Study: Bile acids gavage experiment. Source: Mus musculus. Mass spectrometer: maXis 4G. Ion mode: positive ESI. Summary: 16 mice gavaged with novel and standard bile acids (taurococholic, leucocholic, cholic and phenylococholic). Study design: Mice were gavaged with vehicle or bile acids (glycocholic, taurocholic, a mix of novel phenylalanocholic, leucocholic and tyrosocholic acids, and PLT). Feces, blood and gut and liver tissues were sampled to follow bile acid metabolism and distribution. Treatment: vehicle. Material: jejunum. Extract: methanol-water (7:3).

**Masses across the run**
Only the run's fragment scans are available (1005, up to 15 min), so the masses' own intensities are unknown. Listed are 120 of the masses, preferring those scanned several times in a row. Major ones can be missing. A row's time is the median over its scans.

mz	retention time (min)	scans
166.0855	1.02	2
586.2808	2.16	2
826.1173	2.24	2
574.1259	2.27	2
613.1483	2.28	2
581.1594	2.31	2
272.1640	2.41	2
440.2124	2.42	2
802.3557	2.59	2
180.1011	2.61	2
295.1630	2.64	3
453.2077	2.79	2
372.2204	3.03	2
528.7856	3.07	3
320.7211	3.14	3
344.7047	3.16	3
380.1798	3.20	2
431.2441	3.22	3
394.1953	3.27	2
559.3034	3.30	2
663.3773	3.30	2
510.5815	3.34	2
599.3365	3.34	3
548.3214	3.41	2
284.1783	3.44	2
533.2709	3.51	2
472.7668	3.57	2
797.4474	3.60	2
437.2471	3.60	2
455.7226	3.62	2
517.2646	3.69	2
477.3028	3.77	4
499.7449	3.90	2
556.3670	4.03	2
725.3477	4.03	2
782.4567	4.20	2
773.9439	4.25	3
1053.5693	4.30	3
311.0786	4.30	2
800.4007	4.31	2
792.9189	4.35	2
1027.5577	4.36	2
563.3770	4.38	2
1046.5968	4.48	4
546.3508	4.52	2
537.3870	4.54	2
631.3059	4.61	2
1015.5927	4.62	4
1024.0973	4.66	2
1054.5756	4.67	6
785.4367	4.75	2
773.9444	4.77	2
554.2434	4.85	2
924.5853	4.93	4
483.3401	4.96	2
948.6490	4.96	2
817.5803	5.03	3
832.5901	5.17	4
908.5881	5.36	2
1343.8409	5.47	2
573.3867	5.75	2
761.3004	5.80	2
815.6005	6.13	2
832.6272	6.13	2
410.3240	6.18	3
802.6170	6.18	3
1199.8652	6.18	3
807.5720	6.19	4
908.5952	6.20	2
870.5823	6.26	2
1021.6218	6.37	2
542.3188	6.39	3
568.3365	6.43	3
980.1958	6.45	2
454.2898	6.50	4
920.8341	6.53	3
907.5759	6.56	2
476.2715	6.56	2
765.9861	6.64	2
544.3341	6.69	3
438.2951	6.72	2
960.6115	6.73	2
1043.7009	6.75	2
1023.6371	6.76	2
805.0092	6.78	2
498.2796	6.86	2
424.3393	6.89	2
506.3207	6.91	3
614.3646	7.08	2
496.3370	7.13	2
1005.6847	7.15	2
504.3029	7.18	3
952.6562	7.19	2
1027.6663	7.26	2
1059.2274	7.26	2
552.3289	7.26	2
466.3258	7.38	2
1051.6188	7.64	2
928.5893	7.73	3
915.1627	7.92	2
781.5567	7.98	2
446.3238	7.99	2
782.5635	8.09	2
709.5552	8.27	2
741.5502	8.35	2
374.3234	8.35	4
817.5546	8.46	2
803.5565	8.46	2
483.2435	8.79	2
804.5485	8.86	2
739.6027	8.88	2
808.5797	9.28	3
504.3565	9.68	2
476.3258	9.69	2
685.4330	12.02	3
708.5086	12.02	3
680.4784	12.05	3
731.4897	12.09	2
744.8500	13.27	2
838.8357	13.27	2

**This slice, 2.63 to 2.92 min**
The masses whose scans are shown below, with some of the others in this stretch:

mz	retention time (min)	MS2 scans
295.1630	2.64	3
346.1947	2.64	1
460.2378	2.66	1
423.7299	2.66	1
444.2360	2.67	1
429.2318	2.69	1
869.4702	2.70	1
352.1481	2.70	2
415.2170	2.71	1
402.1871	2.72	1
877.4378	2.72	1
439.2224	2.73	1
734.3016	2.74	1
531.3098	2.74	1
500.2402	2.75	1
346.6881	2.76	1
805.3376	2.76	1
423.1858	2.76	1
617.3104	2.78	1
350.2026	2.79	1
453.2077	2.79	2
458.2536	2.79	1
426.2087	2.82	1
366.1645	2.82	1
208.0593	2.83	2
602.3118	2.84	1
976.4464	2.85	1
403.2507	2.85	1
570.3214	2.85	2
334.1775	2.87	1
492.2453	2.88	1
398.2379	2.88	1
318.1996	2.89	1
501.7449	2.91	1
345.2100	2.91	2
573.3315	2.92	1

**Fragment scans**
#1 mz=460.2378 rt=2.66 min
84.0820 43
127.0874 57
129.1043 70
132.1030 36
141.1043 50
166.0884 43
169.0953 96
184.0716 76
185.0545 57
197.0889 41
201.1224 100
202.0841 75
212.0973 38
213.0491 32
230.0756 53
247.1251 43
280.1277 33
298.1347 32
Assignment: No formula scored well. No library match.

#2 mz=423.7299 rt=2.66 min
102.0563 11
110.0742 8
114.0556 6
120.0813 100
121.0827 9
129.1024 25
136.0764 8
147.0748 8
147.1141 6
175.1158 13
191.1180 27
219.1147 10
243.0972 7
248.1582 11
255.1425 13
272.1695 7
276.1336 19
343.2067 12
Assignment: Low-mass fragments fit 129.1024 C6H13N2O+, 120.0813 C8H10N+. Often a marker: 120.0813 (phenylalanine immonium); isomers are possible. No formula scored well. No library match.

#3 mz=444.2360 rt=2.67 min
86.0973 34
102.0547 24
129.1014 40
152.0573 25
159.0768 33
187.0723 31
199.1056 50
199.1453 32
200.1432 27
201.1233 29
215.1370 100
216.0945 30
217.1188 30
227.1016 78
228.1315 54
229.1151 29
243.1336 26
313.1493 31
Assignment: Low-mass fragments fit 102.0547 C4H8NO2+. No formula scored well. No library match.

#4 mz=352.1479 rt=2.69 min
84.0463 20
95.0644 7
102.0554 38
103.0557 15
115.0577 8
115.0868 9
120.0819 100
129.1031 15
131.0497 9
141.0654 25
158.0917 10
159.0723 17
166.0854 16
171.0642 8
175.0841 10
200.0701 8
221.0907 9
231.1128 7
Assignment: The ion is C16H22N3O6+.

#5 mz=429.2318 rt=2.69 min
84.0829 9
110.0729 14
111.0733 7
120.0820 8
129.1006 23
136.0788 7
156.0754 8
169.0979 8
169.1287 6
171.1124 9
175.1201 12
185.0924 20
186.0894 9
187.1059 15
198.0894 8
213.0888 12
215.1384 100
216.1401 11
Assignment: Best ion formula, uncertain: C19H33N4O7+.
Fragment ions:
  215.1384 = C10H19N2O3+
  213.0888 = C12H11N3O+•
  185.0924 = C8H13N2O3+
  171.1124 = C8H15N2O2+
  169.0979 = C8H13N2O2+

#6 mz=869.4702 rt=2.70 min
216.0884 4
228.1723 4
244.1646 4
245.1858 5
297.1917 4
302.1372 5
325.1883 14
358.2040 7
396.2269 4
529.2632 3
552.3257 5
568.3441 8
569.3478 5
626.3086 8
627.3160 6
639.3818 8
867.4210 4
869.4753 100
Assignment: No formula scored well. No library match.

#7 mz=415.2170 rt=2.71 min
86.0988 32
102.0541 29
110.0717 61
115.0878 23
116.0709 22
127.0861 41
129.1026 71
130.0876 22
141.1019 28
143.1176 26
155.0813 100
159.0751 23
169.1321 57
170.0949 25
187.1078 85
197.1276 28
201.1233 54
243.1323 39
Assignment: Low-mass fragments fit 155.0813 C7H11N2O2+, 143.1176 C7H15N2O+, 141.1019 C7H13N2O+, 129.1026 C6H13N2O+, 116.0709 C5H10NO2+, 102.0541 C4H8NO2+. No formula scored well. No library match.

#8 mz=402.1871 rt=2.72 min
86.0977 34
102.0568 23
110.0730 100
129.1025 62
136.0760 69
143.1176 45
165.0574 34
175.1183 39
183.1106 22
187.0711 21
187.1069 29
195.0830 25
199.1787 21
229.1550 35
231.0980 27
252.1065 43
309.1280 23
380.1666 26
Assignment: Low-mass fragments fit 143.1176 C7H15N2O+, 136.0760 C8H10NO+, 129.1025 C6H13N2O+. Often a marker: 136.0760 (tyrosine immonium); isomers are possible. No formula scored well. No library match.

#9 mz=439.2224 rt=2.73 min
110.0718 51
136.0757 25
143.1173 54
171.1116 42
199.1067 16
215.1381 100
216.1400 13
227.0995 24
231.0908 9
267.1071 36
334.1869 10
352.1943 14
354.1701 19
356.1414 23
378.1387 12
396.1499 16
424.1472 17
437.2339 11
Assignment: Low-mass fragments fit 136.0757 C8H10NO+. Often a marker: 136.0757 (tyrosine immonium); isomers are possible. No formula scored well. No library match.

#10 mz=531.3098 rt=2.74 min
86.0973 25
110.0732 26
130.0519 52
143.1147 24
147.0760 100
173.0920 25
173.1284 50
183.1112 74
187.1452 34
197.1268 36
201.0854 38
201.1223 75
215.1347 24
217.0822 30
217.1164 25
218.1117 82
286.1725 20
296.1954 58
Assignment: Low-mass fragments fit 173.1284 C8H17N2O2+, 173.0920 C7H13N2O3+, 147.0760 C5H11N2O3+. No formula scored well. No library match.

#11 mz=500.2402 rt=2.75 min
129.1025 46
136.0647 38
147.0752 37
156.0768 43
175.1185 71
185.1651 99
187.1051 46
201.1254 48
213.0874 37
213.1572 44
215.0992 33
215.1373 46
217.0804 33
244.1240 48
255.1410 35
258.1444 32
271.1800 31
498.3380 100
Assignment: Low-mass fragments fit 129.1025 C6H13N2O+. No formula scored well. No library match.

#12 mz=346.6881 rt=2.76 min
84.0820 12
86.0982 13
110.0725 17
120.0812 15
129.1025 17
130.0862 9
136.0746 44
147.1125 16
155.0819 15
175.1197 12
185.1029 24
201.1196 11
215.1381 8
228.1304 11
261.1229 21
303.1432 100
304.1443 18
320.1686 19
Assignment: Low-mass fragments fit 130.0862 C6H12NO2+, 129.1025 C6H13N2O+, 120.0812 C8H10N+. Often a marker: 120.0812 (phenylalanine immonium); isomers are possible. No formula scored well. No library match.

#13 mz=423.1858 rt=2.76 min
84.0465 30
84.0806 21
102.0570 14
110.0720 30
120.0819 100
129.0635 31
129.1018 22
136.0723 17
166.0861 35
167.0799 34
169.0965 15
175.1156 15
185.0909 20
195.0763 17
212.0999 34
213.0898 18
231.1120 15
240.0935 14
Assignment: Best ion formula, uncertain: C19H27N4O7+. The call may need more than this one scan.
Fragment ions:
  231.1120 = C13H15N2O2+
  195.0763 = C9H11N2O3+
  185.0909 = C8H13N2O3+
  169.0965 = C8H13N2O2+
  166.0861 = C9H12NO2+
  136.0723 = C3H10N3O3+
  129.1018 = C6H13N2O+
  110.0720 = C5H8N3+
  84.0806 = C5H10N+
Candidates for C19H26N4O7 [M+H]+, with the chance of each:
  8% Glu-Gln-Phe, NC(=O)CCC(NC(=O)C(N)CCC(=O)O)C(=O)NC(Cc1ccccc1)C(=O)O
  5% Gln-Glu-Phe, NC(=O)CCC(N)C(=O)NC(CCC(=O)O)C(=O)NC(Cc1ccccc1)C(=O)O
  87% other

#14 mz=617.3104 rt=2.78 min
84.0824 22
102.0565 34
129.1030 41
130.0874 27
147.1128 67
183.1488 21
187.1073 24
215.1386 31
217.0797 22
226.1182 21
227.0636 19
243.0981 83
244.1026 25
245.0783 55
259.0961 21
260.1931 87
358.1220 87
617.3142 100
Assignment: Likely formula C26H44N6O11 ([M+H]+, ion C26H45N6O11+).
Fragment ions:
  259.0961 = C15H15O4+
  245.0783 = C10H9N6O2+
  226.1182 = C10H16N3O3+
  217.0797 = C6H11N5O4+•
  215.1386 = C10H19N2O3+
  187.1073 = C8H15N2O3+
  183.1488 = C10H19N2O+
  147.1128 = C6H15N2O2+
  129.1030 = C6H13N2O+

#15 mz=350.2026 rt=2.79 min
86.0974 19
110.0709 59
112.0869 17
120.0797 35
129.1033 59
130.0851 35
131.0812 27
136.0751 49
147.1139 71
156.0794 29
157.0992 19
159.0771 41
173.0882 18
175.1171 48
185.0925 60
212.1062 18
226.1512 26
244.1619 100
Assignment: Best ion formula, uncertain: C16H29N3NaO4+. The call may need more than this one scan.
Fragment ions:
  244.1619 = C9H23N3NaO3+
  212.1062 = C14H14NO+
  136.0751 = C8H10NO+
  131.0812 = C5H11N2O2+
  130.0851 = C6H12NO2+
  120.0797 = C8H10N+
  112.0869 = C5H10N3+
  110.0709 = C5H8N3+

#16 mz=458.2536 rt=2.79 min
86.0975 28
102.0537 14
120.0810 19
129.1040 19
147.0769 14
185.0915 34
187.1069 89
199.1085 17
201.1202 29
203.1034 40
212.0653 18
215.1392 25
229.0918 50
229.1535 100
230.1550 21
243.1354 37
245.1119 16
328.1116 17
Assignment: Low-mass fragments fit 120.0810 C8H10N+. Often a marker: 120.0810 (phenylalanine immonium); isomers are possible. No formula scored well. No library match.

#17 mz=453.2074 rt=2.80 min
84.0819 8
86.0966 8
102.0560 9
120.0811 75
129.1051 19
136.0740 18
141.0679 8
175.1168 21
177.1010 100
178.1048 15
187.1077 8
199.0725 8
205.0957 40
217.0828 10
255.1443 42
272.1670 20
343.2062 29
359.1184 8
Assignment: Precursor loses C12H20O10 to 129.1051. Low-mass fragments fit 120.0811 C8H10N+, 86.0966 C5H12N+. Often a marker: 120.0811 (phenylalanine immonium); isomers are possible. No formula scored well. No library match.

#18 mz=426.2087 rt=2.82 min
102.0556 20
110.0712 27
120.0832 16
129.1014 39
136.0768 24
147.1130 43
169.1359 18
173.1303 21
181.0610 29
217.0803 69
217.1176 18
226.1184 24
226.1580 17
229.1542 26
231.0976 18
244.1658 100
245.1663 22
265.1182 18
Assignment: Low-mass fragments fit 147.1130 C6H15N2O2+, 110.0712 C5H8N3+, 102.0556 C4H8NO2+. Often a marker: 110.0712 (histidine immonium); isomers are possible. No formula scored well. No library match.

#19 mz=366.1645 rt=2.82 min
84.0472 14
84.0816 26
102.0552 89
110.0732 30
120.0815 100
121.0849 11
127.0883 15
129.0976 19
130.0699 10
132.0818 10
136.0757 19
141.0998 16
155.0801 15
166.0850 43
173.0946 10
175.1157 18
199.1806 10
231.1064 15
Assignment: Likely formula C17H23N3O6 ([M+H]+, ion C17H24N3O6+). A better scan would help confirm this.
Fragment ions:
  173.0946 = C10H11N3+•
  136.0757 = C8H10NO+
  120.0815 = C8H10N+
  102.0552 = C4H8NO2+
  84.0816 = C5H10N+
Candidates for C17H23N3O6 [M+H]+, with the chance of each:
  29% Glu-Ala-Phe, CC(NC(=O)C(N)CCC(=O)O)C(=O)NC(Cc1ccccc1)C(=O)O
  10% Ala-Glu-Phe, CC(N)C(=O)NC(CCC(=O)O)C(=O)NC(Cc1ccccc1)C(=O)O
  6% Glu-Phe-Ala, CC(NC(=O)C(Cc1ccccc1)NC(=O)C(N)CCC(=O)O)C(=O)O
  6% Phe-Glu-Ala, CC(NC(=O)C(CCC(=O)O)NC(=O)C(N)Cc1ccccc1)C(=O)O
  49% other

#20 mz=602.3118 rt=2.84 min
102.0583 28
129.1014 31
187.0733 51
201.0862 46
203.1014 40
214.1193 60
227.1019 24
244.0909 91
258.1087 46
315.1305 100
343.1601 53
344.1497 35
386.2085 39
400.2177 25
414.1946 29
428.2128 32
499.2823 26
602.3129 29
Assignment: Likely formula C25H43N7O10 ([M+H]+, ion C25H44N7O10+). A better scan would help confirm this.
Fragment ions:
  602.3129 = precursor
  428.2128 = C18H30N5O7+
  414.1946 = C12H28N7O9+
  315.1305 = C12H19N4O6+
  227.1019 = C10H15N2O4+
  214.1193 = C9H16N3O3+
  201.0862 = C8H13N2O4+
  187.0733 = C8H7N6+
  129.1014 = C6H13N2O+

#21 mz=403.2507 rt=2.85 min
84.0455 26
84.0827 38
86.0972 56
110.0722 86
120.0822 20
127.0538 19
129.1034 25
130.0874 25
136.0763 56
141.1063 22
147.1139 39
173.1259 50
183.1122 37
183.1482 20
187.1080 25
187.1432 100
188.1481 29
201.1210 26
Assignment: Low-mass fragments fit 136.0763 C8H10NO+, 127.0538 C10H7+. Often a marker: 136.0763 (tyrosine immonium); isomers are possible. No formula scored well. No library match.

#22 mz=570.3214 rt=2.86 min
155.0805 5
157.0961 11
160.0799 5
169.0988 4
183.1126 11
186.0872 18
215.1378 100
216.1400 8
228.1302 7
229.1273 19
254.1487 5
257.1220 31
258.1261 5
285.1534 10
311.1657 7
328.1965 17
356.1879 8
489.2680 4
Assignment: Likely formula C25H43N7O8 ([M+H]+, ion C25H44N7O8+).
Fragment ions:
  356.1879 = C10H26N7O7+
  311.1657 = C9H23N6O6+
  285.1534 = C11H25O8+
  257.1220 = C9H21O8+
  254.1487 = C12H20N3O3+
  229.1273 = C7H15N7O2+•
  228.1302 = C5H18N5O5+
  215.1378 = C10H19N2O3+
  186.0872 = C7H12N3O3+
  183.1126 = C9H15N2O2+
  157.0961 = C7H13N2O2+
  155.0805 = C7H11N2O2+

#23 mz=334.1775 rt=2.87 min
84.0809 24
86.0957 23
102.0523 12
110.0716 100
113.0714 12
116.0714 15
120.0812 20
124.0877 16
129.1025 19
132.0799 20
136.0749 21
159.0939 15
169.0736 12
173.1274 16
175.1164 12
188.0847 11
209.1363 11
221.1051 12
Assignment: Likely formula C14H27N3O4S ([M+H]+, ion C14H28N3O4S+). A better scan would help confirm this.
Fragment ions:
  209.1363 = C13H21S+
  188.0847 = C7H14N3OS+
  173.1274 = C8H17N2O2+
  169.0736 = C8H11NO3+•
  159.0939 = C7H15N2S+
  136.0749 = C8H10NO+
  132.0799 = C9H10N+
  129.1025 = C6H13N2O+
  124.0877 = C6H10N3+
  120.0812 = C8H10N+
  116.0714 = C5H10NO2+
  113.0714 = C5H9N2O+
  110.0716 = C5H8N3+
  86.0957 = C5H12N+
  84.0809 = C5H10N+

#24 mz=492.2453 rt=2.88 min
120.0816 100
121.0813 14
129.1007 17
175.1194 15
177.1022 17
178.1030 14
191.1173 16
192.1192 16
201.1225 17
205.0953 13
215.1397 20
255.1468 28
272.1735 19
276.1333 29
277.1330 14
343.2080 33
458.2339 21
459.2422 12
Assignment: No formula scored well. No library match.

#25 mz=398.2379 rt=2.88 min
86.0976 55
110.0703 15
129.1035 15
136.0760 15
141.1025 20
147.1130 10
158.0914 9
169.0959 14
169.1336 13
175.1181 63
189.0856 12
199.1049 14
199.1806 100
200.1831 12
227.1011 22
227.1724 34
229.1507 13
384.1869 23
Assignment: Low-mass fragments fit 169.1336 C9H17N2O+, 147.1130 C6H15N2O2+, 141.1025 C7H13N2O+, 136.0760 C8H10NO+. No formula scored well. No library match.

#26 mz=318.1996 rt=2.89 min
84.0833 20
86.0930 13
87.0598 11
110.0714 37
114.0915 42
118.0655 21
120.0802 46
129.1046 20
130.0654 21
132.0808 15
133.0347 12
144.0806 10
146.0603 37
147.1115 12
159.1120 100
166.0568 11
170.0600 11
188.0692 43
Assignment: Best ion formula, uncertain: C14H28N3O5+. The call may need more than this one scan.
Fragment ions:
  170.0600 = C11H8NO+
  159.1120 = C7H15N2O2+
  146.0603 = C9H8NO+
  144.0806 = C10H10N+
  132.0808 = C9H10N+
  130.0654 = C9H8N+
  120.0802 = C8H10N+
  118.0655 = C8H8N+
  114.0915 = C6H12NO+
  110.0714 = C5H8N3+

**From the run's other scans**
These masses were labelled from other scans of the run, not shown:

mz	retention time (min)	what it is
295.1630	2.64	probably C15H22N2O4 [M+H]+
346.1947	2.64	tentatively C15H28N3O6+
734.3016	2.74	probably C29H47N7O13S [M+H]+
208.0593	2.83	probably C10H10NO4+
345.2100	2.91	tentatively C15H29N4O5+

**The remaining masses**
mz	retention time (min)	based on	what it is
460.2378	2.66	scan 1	unlabelled
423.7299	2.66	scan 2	unlabelled
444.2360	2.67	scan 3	unlabelled
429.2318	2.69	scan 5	tentatively C19H33N4O7+
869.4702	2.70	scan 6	unlabelled
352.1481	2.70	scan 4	probably C16H22N3O6+
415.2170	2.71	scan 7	unlabelled
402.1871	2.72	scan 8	unlabelled
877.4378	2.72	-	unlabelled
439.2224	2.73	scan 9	unlabelled
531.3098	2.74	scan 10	unlabelled
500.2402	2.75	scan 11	unlabelled
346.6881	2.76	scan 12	unlabelled
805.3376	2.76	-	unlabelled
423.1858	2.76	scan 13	tentatively C19H27N4O7+
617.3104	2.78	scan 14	probably C26H44N6O11 [M+H]+
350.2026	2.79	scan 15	tentatively C16H29N3NaO4+
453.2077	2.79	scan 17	unlabelled
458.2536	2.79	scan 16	unlabelled
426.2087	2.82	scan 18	unlabelled
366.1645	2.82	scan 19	probably C17H23N3O6 [M+H]+
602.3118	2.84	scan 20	probably C25H43N7O10 [M+H]+
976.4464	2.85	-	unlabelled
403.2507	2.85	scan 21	unlabelled
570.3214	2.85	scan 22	probably C25H43N7O8 [M+H]+
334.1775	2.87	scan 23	probably C14H27N3O4S [M+H]+
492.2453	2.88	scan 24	unlabelled
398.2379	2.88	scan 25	unlabelled
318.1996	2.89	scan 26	tentatively C14H28N3O5+
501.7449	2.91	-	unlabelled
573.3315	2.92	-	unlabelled